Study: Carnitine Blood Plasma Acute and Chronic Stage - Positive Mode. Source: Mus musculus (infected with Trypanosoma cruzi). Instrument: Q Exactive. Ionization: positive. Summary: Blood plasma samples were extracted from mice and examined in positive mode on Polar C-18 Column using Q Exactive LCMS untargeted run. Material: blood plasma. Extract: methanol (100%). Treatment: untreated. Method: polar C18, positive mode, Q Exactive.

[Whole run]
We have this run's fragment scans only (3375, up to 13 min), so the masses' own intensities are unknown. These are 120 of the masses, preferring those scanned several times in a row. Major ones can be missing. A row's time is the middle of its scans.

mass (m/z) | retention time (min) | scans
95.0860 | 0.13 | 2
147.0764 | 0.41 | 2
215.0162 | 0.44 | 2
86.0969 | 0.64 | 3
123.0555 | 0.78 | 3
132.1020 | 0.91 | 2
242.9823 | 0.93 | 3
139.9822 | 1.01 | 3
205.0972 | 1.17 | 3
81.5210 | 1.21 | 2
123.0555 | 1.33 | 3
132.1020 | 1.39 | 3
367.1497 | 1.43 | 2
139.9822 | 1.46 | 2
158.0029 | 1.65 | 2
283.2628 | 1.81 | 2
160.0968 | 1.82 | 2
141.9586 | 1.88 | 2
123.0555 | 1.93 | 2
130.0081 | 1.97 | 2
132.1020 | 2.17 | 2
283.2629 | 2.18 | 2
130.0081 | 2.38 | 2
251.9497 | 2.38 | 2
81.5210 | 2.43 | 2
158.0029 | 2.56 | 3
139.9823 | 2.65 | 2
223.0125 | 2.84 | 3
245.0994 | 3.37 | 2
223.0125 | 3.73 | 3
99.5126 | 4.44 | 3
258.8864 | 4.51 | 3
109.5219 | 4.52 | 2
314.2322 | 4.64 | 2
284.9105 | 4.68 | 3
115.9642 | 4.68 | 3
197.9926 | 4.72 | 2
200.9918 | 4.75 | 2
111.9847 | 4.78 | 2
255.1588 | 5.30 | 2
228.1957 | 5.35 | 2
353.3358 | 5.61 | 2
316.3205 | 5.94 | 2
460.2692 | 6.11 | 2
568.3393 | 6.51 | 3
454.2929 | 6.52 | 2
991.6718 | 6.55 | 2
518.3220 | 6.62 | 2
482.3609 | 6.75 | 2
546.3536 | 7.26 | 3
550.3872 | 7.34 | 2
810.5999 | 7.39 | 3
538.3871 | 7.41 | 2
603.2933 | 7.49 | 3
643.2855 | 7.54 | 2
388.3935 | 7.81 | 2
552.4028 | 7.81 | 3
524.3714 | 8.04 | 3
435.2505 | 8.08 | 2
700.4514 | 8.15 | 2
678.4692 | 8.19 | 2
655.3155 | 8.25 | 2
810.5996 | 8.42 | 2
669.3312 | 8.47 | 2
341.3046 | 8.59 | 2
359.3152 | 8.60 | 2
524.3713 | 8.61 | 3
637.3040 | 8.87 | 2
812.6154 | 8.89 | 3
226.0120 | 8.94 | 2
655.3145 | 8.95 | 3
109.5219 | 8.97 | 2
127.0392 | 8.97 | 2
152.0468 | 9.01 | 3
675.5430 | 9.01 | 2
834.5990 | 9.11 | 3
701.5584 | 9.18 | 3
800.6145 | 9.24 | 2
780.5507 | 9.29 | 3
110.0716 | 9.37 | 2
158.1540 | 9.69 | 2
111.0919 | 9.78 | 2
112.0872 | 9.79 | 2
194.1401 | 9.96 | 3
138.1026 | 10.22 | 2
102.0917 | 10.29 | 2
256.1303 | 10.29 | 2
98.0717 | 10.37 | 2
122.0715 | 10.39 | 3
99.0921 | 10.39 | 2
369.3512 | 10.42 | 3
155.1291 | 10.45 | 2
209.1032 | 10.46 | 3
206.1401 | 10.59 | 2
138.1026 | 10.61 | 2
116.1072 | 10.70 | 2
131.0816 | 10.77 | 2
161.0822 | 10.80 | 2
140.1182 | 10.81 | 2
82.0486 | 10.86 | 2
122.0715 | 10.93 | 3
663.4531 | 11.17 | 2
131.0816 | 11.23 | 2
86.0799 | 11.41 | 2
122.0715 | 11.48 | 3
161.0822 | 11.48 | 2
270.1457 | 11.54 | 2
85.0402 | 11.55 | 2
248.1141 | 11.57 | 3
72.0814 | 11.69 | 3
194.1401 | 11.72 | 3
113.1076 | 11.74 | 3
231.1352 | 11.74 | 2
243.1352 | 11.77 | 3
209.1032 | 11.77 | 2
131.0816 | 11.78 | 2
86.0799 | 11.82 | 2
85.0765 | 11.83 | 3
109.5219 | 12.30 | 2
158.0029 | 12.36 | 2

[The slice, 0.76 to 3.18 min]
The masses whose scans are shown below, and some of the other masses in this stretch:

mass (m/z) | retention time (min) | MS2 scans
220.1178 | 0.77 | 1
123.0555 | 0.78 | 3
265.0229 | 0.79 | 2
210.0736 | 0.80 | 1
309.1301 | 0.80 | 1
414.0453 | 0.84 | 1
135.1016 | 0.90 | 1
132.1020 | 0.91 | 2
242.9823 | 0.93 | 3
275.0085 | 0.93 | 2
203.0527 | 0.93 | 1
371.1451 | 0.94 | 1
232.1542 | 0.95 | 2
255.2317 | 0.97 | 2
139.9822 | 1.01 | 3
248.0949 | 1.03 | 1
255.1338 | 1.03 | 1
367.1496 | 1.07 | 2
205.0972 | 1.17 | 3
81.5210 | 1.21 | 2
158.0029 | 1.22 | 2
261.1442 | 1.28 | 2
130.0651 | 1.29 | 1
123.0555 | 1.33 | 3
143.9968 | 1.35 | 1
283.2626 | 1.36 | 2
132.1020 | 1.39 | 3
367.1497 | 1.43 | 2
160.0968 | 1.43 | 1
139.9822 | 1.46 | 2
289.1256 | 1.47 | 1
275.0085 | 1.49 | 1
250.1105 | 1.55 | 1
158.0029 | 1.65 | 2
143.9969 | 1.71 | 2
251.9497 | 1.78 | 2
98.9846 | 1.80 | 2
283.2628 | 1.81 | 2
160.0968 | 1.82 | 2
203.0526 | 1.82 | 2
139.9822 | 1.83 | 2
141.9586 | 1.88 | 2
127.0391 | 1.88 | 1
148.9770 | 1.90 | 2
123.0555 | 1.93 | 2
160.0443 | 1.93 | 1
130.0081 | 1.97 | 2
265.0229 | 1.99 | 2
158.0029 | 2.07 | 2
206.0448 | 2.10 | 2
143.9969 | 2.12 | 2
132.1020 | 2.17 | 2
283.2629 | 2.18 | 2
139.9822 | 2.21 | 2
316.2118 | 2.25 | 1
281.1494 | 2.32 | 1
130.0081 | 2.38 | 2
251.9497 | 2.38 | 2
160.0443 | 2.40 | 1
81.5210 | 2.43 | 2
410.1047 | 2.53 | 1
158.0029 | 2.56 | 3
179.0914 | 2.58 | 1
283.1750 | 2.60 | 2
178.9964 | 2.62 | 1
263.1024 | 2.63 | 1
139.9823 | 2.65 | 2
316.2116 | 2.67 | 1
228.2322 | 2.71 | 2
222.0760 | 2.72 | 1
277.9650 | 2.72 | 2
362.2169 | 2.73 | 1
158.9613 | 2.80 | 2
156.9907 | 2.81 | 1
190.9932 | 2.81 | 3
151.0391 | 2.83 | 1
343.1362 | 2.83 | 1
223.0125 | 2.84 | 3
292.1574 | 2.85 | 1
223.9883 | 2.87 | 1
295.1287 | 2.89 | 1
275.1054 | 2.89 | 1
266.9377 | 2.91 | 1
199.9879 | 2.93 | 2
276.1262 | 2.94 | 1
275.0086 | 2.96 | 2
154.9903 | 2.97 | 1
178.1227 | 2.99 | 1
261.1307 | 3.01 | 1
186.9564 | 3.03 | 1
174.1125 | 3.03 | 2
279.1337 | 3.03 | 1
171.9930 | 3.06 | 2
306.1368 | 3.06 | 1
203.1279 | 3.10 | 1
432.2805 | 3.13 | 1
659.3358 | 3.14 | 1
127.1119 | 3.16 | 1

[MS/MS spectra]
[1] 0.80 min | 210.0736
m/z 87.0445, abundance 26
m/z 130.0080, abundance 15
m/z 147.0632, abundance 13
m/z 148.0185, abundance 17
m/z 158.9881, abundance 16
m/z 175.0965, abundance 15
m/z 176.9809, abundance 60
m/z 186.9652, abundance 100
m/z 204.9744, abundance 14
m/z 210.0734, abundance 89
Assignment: Low-mass fragments fit 87.0445 C4H7O2+.

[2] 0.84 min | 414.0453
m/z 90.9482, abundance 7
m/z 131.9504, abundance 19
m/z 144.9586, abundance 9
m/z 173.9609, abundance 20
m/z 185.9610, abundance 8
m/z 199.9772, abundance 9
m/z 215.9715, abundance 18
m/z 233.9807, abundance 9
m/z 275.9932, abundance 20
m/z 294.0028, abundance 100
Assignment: Reads as inorganic or metal-containing ion.

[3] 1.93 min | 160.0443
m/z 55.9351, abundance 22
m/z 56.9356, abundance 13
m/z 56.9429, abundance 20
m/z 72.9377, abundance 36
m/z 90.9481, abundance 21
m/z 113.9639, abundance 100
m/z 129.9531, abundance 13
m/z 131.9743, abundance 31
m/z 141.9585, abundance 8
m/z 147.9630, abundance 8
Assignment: Reads as inorganic or metal-containing ion.

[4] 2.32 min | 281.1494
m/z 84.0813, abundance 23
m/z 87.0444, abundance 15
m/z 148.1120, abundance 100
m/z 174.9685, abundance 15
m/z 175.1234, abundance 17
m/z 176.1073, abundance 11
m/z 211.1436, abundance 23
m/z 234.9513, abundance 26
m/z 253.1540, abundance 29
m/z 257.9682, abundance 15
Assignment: Tentative formulas, best first: C14H21N2O4+ 0.13. Low-mass fragments fit 148.1120 C10H14N+, 87.0444 C4H7O2+, 84.0813 C5H10N+.

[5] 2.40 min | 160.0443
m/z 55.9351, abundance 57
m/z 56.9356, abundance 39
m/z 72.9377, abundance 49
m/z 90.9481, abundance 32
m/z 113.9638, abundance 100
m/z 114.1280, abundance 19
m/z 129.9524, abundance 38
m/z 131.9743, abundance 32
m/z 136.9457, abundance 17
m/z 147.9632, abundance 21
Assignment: Reads as inorganic or metal-containing ion.

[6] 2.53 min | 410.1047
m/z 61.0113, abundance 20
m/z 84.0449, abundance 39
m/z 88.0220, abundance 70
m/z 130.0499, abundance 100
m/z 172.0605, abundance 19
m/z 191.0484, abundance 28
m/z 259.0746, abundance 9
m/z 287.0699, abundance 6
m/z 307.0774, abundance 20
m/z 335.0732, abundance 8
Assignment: Ion C14H24N3O7S2+, likely [M+H]+ of C14H23N3O7S2; structure open.
Candidates for C14H23N3O7S2 [M+H]+, with the chance of each: CSCSCC(NC(=O)CCC(NC(C)=O)C(=O)O)C(=O)NCC(=O)O (in silico): 21% | CSCSCC(NC(=O)C(CCC(=O)O)NC(C)=O)C(=O)NCC(=O)O: 8% | not listed: 71%
Annotated peaks: 335.0732 C12H19N2O5S2+ (C2H5NO2 lost) | 287.0699 C11H15N2O5S+ | 259.0746 C10H15N2O4S+ | 191.0484 C6H11N2O3S+ | 172.0605 C7H10NO4+ | 130.0499 C5H8NO3+ | 88.0220 C3H6NS+ | 84.0449 C4H6NO+ | 61.0113 C2H5S+

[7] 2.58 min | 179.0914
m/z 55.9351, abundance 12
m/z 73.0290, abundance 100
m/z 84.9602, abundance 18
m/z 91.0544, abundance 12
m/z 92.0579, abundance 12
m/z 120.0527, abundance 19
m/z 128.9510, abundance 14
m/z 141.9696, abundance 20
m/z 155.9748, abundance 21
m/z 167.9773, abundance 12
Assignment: Ion formula probably C7H15O5+.

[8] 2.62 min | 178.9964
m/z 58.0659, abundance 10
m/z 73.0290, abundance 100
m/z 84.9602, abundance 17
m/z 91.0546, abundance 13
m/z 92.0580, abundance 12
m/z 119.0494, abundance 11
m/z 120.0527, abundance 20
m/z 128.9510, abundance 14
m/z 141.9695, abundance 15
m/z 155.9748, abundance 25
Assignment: No annotation.

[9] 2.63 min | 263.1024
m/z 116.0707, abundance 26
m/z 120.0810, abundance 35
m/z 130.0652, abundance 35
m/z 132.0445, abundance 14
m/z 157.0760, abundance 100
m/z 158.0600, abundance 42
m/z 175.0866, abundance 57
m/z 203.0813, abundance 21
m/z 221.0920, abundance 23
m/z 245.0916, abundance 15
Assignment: Ion C13H15N2O4+, likely [M+H]+ of C13H14N2O4; structure open. Class: Indoles and derivatives.
Candidates for C13H14N2O4 [M+H]+, with the chance of each: CC(=O)N1C(C(=O)O)CC2(O)c3ccccc3NC12: 40% | 2-acetamido-3-(2-oxo-1,3-dihydroindol-3-yl)propanoic acid, CC(=O)NC(CC1C(=O)Nc2ccccc21)C(=O)O: 16% | not listed: 44%
Annotated peaks: 221.0920 C11H13N2O3+ (C2H2O lost) | 203.0813 C11H11N2O2+ (C2H4O2 lost) | 175.0866 C10H11N2O+ (C3H4O3 lost) | 158.0600 C10H8NO+ | 157.0760 C10H9N2+ | 132.0445 C8H6NO+ | 130.0652 C9H8N+ | 120.0810 C8H10N+ | 116.0707 C5H10NO2+

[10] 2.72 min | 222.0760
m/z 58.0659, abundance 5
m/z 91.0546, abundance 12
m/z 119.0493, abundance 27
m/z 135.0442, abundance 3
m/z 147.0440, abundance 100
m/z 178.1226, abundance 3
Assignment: The ion is C11H12NO4+.
Annotated peaks: 147.0440 C9H7O2+ (C2H5NO2 lost) | 119.0493 C8H7O+ | 91.0546 C7H7+ | 58.0659 C3H8N+

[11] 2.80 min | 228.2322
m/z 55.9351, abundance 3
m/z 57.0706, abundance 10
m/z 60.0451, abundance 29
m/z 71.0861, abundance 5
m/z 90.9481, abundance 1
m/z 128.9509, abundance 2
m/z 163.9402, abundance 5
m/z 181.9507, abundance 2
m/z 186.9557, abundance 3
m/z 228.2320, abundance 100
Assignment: Ion formula probably C14H30NO+. Another ion of the same compound would help confirm this.
Annotated peaks: 228.2320 C14H30NO+ (precursor) | 71.0861 C5H11+ | 57.0706 C4H9+

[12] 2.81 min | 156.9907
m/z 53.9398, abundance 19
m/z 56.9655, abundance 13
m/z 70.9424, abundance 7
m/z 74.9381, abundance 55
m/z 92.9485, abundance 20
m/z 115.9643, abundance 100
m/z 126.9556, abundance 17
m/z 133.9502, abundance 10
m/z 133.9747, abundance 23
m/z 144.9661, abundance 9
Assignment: Reads as inorganic or metal-containing ion.

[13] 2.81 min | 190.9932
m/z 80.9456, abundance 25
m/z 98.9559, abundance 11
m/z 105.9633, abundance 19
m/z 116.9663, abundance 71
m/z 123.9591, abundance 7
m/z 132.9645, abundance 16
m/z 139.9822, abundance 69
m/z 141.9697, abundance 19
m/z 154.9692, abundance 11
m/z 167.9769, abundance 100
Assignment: Reads as inorganic or metal-containing ion.

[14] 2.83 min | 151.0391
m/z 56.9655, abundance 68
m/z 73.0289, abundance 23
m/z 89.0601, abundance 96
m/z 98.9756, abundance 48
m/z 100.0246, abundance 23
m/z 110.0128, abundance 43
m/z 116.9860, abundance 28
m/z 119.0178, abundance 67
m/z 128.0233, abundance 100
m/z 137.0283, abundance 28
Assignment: Low-mass fragments fit 89.0601 C4H9O2+, 73.0289 C3H5O2+.

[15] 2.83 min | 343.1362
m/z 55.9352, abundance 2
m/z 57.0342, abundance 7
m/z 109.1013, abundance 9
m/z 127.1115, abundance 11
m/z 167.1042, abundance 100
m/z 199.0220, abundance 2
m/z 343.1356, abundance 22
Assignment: Ion C14H24NaO8+, likely [M+Na]+ of C14H24O8; structure open.
Annotated peaks: 343.1356 C14H24NaO8+ (precursor) | 167.1042 C8H16NaO2+ | 127.1115 C8H15O+ | 109.1013 C8H13+ | 57.0342 C3H5O+

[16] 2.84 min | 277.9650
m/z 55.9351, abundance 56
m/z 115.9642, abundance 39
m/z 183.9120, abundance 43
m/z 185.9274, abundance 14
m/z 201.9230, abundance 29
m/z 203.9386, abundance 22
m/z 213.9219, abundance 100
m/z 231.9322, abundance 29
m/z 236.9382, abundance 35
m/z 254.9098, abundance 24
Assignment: Reads as inorganic or metal-containing ion.

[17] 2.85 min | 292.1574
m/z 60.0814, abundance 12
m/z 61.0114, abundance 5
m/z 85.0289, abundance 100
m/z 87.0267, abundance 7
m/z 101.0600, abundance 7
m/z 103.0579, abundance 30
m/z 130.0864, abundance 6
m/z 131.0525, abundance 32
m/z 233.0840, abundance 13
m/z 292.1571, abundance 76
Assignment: Ion C13H26NO4S+, likely [M]+ of C13H26NO4S; structure open. Class: Fatty Acyls.
Candidates for C13H26NO4S [M]+, with the chance of each: CSCCCCC(=O)OC(CC(=O)O)C[N+](C)(C)C (in silico): 22% | not listed: 78%
Annotated peaks: 292.1571 C13H26NO4S+ (precursor) | 233.0840 C10H17O4S+ (C3H9N lost) | 131.0525 C6H11OS+ | 130.0864 C6H12NO2+ | 103.0579 C5H11S+ | 101.0600 C5H9O2+ | 87.0267 C4H7S+ | 85.0289 C4H5O2+ | 61.0114 C2H5S+ | 60.0814 C3H10N+

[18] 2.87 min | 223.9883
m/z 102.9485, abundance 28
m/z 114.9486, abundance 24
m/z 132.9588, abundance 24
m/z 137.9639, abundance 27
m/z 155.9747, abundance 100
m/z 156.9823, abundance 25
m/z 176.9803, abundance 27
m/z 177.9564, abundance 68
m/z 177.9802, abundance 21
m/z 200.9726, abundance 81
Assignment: Reads as inorganic or metal-containing ion.

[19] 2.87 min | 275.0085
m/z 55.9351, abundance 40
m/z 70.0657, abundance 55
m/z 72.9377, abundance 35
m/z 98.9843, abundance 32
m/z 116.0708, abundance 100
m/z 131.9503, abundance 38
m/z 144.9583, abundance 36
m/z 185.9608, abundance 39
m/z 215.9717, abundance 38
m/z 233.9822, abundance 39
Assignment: Reads as inorganic or metal-containing ion.

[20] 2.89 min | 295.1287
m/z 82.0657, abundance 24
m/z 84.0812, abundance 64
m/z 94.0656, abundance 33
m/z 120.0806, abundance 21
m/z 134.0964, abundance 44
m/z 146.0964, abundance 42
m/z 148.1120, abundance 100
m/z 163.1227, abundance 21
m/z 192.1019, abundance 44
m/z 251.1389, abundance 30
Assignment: Ion formula probably C14H19N2O5+.
Annotated peaks: 251.1389 C13H19N2O3+ (CO2 lost) | 192.1019 C11H14NO2+ | 163.1227 C10H15N2+ | 148.1120 C10H14N+ | 146.0964 C10H12N+ | 134.0964 C9H12N+ | 120.0806 C8H10N+ | 94.0656 C6H8N+ | 84.0812 C5H10N+ | 82.0657 C5H8N+

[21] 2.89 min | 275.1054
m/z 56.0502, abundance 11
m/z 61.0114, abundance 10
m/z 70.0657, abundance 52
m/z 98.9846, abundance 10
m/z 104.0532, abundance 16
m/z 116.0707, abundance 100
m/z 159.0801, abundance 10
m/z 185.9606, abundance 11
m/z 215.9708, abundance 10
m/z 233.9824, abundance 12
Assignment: Tentative formulas, best first: C11H19N2O4S+ 0.22. Low-mass fragments fit 116.0707 C5H10NO2+, 70.0657 C4H8N+, 56.0502 C3H6N+.

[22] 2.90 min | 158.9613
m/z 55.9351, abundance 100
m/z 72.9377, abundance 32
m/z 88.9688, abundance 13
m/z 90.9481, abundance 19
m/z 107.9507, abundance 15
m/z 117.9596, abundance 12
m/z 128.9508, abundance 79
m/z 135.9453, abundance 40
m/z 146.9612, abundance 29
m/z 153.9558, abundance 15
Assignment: Reads as salt cluster ion.

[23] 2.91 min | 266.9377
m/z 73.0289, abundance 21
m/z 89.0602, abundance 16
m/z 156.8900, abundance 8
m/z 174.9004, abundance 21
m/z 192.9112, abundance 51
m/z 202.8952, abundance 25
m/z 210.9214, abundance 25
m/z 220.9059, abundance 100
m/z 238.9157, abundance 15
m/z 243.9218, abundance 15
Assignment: Reads as inorganic or metal-containing ion.

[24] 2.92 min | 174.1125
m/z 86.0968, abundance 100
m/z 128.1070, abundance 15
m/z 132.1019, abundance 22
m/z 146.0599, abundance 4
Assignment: [M+H]+ of C8H15NO3; a weak lead is N-acetyl-l-leucine, CC(=O)NC(CC(C)C)C(=O)O or something close to it.
Annotated peaks: 132.1019 C6H14NO2+ (C2H2O lost) | 128.1070 C7H14NO+ (CH2O2 lost) | 86.0968 C5H12N+ (C3H4O3 lost)

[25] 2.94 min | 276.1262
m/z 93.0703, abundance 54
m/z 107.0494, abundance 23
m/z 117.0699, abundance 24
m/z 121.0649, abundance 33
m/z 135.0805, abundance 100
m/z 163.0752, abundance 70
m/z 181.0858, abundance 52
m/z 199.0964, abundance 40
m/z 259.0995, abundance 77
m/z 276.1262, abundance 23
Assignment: Ion C12H22NO4S+, likely [M+NH4]+ of C12H18O4S; structure open.
Annotated peaks: 276.1262 C12H22NO4S+ (precursor) | 259.0995 C12H19O4S+ (NH3 lost) | 199.0964 C10H15O4+ (C2H7NS lost) | 181.0858 C10H13O3+ | 163.0752 C10H11O2+ | 135.0805 C9H11O+ | 121.0649 C8H9O+ | 117.0699 C9H9+ | 107.0494 C7H7O+ | 93.0703 C7H9+

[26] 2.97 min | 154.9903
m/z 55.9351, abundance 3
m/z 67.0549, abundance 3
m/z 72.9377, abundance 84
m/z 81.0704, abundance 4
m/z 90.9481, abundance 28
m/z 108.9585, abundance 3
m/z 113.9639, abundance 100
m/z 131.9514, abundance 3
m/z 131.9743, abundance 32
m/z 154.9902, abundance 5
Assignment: Reads as inorganic or metal-containing ion.

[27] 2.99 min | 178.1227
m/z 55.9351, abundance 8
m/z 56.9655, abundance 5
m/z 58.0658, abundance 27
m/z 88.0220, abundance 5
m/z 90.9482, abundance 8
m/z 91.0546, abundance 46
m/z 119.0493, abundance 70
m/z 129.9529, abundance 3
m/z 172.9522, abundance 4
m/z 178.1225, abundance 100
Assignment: Ion formula probably C11H16NO+. The call may need more than this one scan.
Annotated peaks: 178.1225 C11H16NO+ (precursor) | 119.0493 C8H7O+ (C3H9N lost) | 91.0546 C7H7+ (C4H9NO lost) | 58.0658 C3H8N+

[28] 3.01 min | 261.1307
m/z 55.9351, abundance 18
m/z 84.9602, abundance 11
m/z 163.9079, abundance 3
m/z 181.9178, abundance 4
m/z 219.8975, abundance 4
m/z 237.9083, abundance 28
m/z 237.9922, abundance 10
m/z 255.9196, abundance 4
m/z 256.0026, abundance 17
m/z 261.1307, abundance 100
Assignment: The ion is C10H22NaO6+. Another ion of the same compound would help confirm this.

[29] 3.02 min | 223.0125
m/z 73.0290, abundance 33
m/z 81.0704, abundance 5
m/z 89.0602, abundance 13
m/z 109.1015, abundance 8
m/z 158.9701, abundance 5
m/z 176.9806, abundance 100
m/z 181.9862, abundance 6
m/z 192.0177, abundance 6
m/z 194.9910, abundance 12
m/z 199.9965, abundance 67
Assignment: Low-mass fragments fit 73.0290 C3H5O2+.

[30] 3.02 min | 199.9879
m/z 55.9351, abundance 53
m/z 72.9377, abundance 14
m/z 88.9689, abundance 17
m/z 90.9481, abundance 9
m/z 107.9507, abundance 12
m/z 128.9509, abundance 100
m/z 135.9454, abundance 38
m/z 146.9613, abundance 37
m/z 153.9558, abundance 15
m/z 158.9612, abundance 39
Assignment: Reads as inorganic or metal-containing ion.

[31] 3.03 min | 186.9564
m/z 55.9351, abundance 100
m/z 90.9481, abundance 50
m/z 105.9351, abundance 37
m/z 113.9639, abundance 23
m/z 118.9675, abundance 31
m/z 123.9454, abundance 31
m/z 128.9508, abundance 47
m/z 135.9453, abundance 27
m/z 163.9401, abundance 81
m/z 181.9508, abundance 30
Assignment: Reads as inorganic or metal-containing ion.

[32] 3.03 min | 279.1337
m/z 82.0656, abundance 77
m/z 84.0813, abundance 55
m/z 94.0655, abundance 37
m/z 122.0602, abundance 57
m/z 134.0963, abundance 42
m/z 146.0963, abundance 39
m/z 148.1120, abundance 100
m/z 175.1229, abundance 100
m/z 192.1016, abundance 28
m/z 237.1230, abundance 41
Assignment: Ion formula probably C14H19N2O4+.
Annotated peaks: 237.1230 C12H17N2O3+ (C2H2O lost) | 192.1016 C11H14NO2+ (C3H5NO2 lost) | 175.1229 C11H15N2+ | 148.1120 C10H14N+ | 146.0963 C10H12N+ | 134.0963 C9H12N+ | 122.0602 C7H8NO+ | 94.0655 C6H8N+ | 84.0813 C5H10N+ | 82.0656 C5H8N+

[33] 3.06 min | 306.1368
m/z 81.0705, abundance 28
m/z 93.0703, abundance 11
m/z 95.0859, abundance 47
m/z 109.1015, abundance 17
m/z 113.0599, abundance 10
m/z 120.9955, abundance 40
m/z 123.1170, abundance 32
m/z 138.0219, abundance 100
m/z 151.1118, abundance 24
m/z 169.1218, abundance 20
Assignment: The ion is C13H24NO5S+.
Annotated peaks: 169.1218 C10H17O2+ | 151.1118 C10H15O+ | 138.0219 C3H8NO3S+ | 123.1170 C9H15+ | 120.9955 C3H5O3S+ | 113.0599 C6H9O2+ | 109.1015 C8H13+ | 95.0859 C7H11+ | 93.0703 C7H9+ | 81.0705 C6H9+

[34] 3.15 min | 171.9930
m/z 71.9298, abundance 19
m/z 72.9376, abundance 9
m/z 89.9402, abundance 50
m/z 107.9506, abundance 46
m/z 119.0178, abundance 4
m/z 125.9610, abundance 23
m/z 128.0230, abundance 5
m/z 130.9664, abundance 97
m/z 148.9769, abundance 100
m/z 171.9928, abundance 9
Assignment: Reads as inorganic or metal-containing ion.

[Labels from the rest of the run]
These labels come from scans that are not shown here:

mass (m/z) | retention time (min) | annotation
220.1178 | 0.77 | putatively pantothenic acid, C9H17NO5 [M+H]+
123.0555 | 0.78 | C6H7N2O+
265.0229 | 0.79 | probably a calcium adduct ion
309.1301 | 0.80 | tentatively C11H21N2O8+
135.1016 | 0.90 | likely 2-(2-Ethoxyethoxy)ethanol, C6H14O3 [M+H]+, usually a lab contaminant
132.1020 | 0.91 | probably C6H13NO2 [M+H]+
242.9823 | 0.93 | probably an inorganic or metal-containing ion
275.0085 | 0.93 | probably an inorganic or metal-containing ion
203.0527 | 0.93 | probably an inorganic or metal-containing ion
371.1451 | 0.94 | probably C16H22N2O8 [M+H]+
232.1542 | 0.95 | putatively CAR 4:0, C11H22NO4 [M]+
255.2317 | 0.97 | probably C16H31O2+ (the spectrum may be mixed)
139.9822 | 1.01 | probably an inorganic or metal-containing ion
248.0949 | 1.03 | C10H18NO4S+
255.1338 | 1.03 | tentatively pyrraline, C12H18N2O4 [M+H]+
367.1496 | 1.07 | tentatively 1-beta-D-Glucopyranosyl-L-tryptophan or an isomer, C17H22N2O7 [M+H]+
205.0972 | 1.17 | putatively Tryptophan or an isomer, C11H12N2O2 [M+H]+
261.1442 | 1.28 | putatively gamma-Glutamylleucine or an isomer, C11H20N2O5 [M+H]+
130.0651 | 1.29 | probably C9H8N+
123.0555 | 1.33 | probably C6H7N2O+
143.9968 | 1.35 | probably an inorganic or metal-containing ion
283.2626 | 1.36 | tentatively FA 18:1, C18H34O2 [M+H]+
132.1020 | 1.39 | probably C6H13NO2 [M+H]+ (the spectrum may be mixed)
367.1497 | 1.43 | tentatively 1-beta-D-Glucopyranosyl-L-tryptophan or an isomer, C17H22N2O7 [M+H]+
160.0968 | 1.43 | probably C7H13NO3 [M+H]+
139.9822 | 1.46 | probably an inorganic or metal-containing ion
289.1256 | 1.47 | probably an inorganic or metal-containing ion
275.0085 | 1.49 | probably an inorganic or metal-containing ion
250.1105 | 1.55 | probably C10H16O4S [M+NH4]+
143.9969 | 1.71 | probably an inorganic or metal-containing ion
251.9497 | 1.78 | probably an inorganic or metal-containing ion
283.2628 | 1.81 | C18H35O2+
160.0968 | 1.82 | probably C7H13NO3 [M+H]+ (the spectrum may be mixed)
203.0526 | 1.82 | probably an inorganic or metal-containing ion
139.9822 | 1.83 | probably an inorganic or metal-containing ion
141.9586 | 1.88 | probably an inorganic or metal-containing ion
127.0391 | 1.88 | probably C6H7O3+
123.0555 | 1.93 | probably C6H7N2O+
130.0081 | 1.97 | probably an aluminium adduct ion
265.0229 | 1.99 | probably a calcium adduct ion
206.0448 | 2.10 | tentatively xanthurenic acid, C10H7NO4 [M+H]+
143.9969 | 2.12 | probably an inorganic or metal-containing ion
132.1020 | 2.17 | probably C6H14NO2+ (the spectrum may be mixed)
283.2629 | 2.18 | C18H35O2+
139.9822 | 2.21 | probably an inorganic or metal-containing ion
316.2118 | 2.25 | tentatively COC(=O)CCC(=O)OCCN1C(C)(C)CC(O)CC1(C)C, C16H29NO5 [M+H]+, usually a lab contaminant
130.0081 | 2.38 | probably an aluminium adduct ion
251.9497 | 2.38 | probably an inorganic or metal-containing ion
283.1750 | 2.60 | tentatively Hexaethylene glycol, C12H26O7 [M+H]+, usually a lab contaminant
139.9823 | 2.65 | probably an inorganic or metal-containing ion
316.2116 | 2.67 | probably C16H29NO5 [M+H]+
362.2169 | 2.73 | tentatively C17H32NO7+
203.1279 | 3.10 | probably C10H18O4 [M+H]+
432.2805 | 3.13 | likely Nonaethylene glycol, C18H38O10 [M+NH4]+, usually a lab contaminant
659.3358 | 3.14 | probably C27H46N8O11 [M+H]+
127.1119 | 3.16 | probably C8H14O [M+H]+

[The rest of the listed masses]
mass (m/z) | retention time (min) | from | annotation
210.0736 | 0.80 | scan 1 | no label
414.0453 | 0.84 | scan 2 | probably an inorganic or metal-containing ion
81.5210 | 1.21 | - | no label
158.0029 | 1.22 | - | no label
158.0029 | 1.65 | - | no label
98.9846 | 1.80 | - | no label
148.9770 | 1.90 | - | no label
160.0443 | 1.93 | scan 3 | probably an inorganic or metal-containing ion
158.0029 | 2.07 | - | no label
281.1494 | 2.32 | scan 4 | no label
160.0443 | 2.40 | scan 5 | probably an inorganic or metal-containing ion
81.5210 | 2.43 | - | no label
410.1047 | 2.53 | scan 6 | probably C14H23N3O7S2 [M+H]+
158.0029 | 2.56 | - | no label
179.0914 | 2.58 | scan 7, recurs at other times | tentatively C7H15O5+ (perhaps background, or a peak's tail)
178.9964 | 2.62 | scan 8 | no label
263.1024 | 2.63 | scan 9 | probably C13H14N2O4 [M+H]+
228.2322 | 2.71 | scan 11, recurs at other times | tentatively C14H30NO+ (perhaps background, or a peak's tail)
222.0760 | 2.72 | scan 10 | C11H12NO4+
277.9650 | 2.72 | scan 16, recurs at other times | probably an inorganic or metal-containing ion (perhaps background, or a peak's tail)
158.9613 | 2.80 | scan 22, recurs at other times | probably a salt cluster ion (perhaps background, or a peak's tail)
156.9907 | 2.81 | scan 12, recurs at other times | probably an inorganic or metal-containing ion (perhaps background, or a peak's tail)
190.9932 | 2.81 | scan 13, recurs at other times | probably an inorganic or metal-containing ion (perhaps background, or a peak's tail)
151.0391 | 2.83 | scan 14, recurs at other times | no label (perhaps background, or a peak's tail)
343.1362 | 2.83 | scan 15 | probably C14H24O8 [M+Na]+
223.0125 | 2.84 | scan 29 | no label
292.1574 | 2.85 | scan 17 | probably C13H26NO4S [M]+
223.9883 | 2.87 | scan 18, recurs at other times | probably an inorganic or metal-containing ion (perhaps background, or a peak's tail)
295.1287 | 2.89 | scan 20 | tentatively C14H19N2O5+
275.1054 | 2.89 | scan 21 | no label
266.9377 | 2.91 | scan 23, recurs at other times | probably an inorganic or metal-containing ion (perhaps background, or a peak's tail)
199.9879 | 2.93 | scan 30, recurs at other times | probably an inorganic or metal-containing ion (perhaps background, or a peak's tail)
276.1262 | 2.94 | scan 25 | probably C12H18O4S [M+NH4]+
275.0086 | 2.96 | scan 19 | probably an inorganic or metal-containing ion
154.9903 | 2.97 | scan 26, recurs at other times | probably an inorganic or metal-containing ion (perhaps background, or a peak's tail)
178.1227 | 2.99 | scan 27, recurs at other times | tentatively C11H16NO+ (perhaps background, or a peak's tail)
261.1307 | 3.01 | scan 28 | probably C10H22NaO6+
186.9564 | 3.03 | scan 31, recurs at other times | probably an inorganic or metal-containing ion (perhaps background, or a peak's tail)
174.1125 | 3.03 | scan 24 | tentatively N-acetyl-l-leucine or an isomer, C8H15NO3 [M+H]+
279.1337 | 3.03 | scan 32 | tentatively C14H19N2O4+
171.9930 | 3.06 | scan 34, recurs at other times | probably an inorganic or metal-containing ion (perhaps background, or a peak's tail)
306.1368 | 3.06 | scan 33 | C13H24NO5S+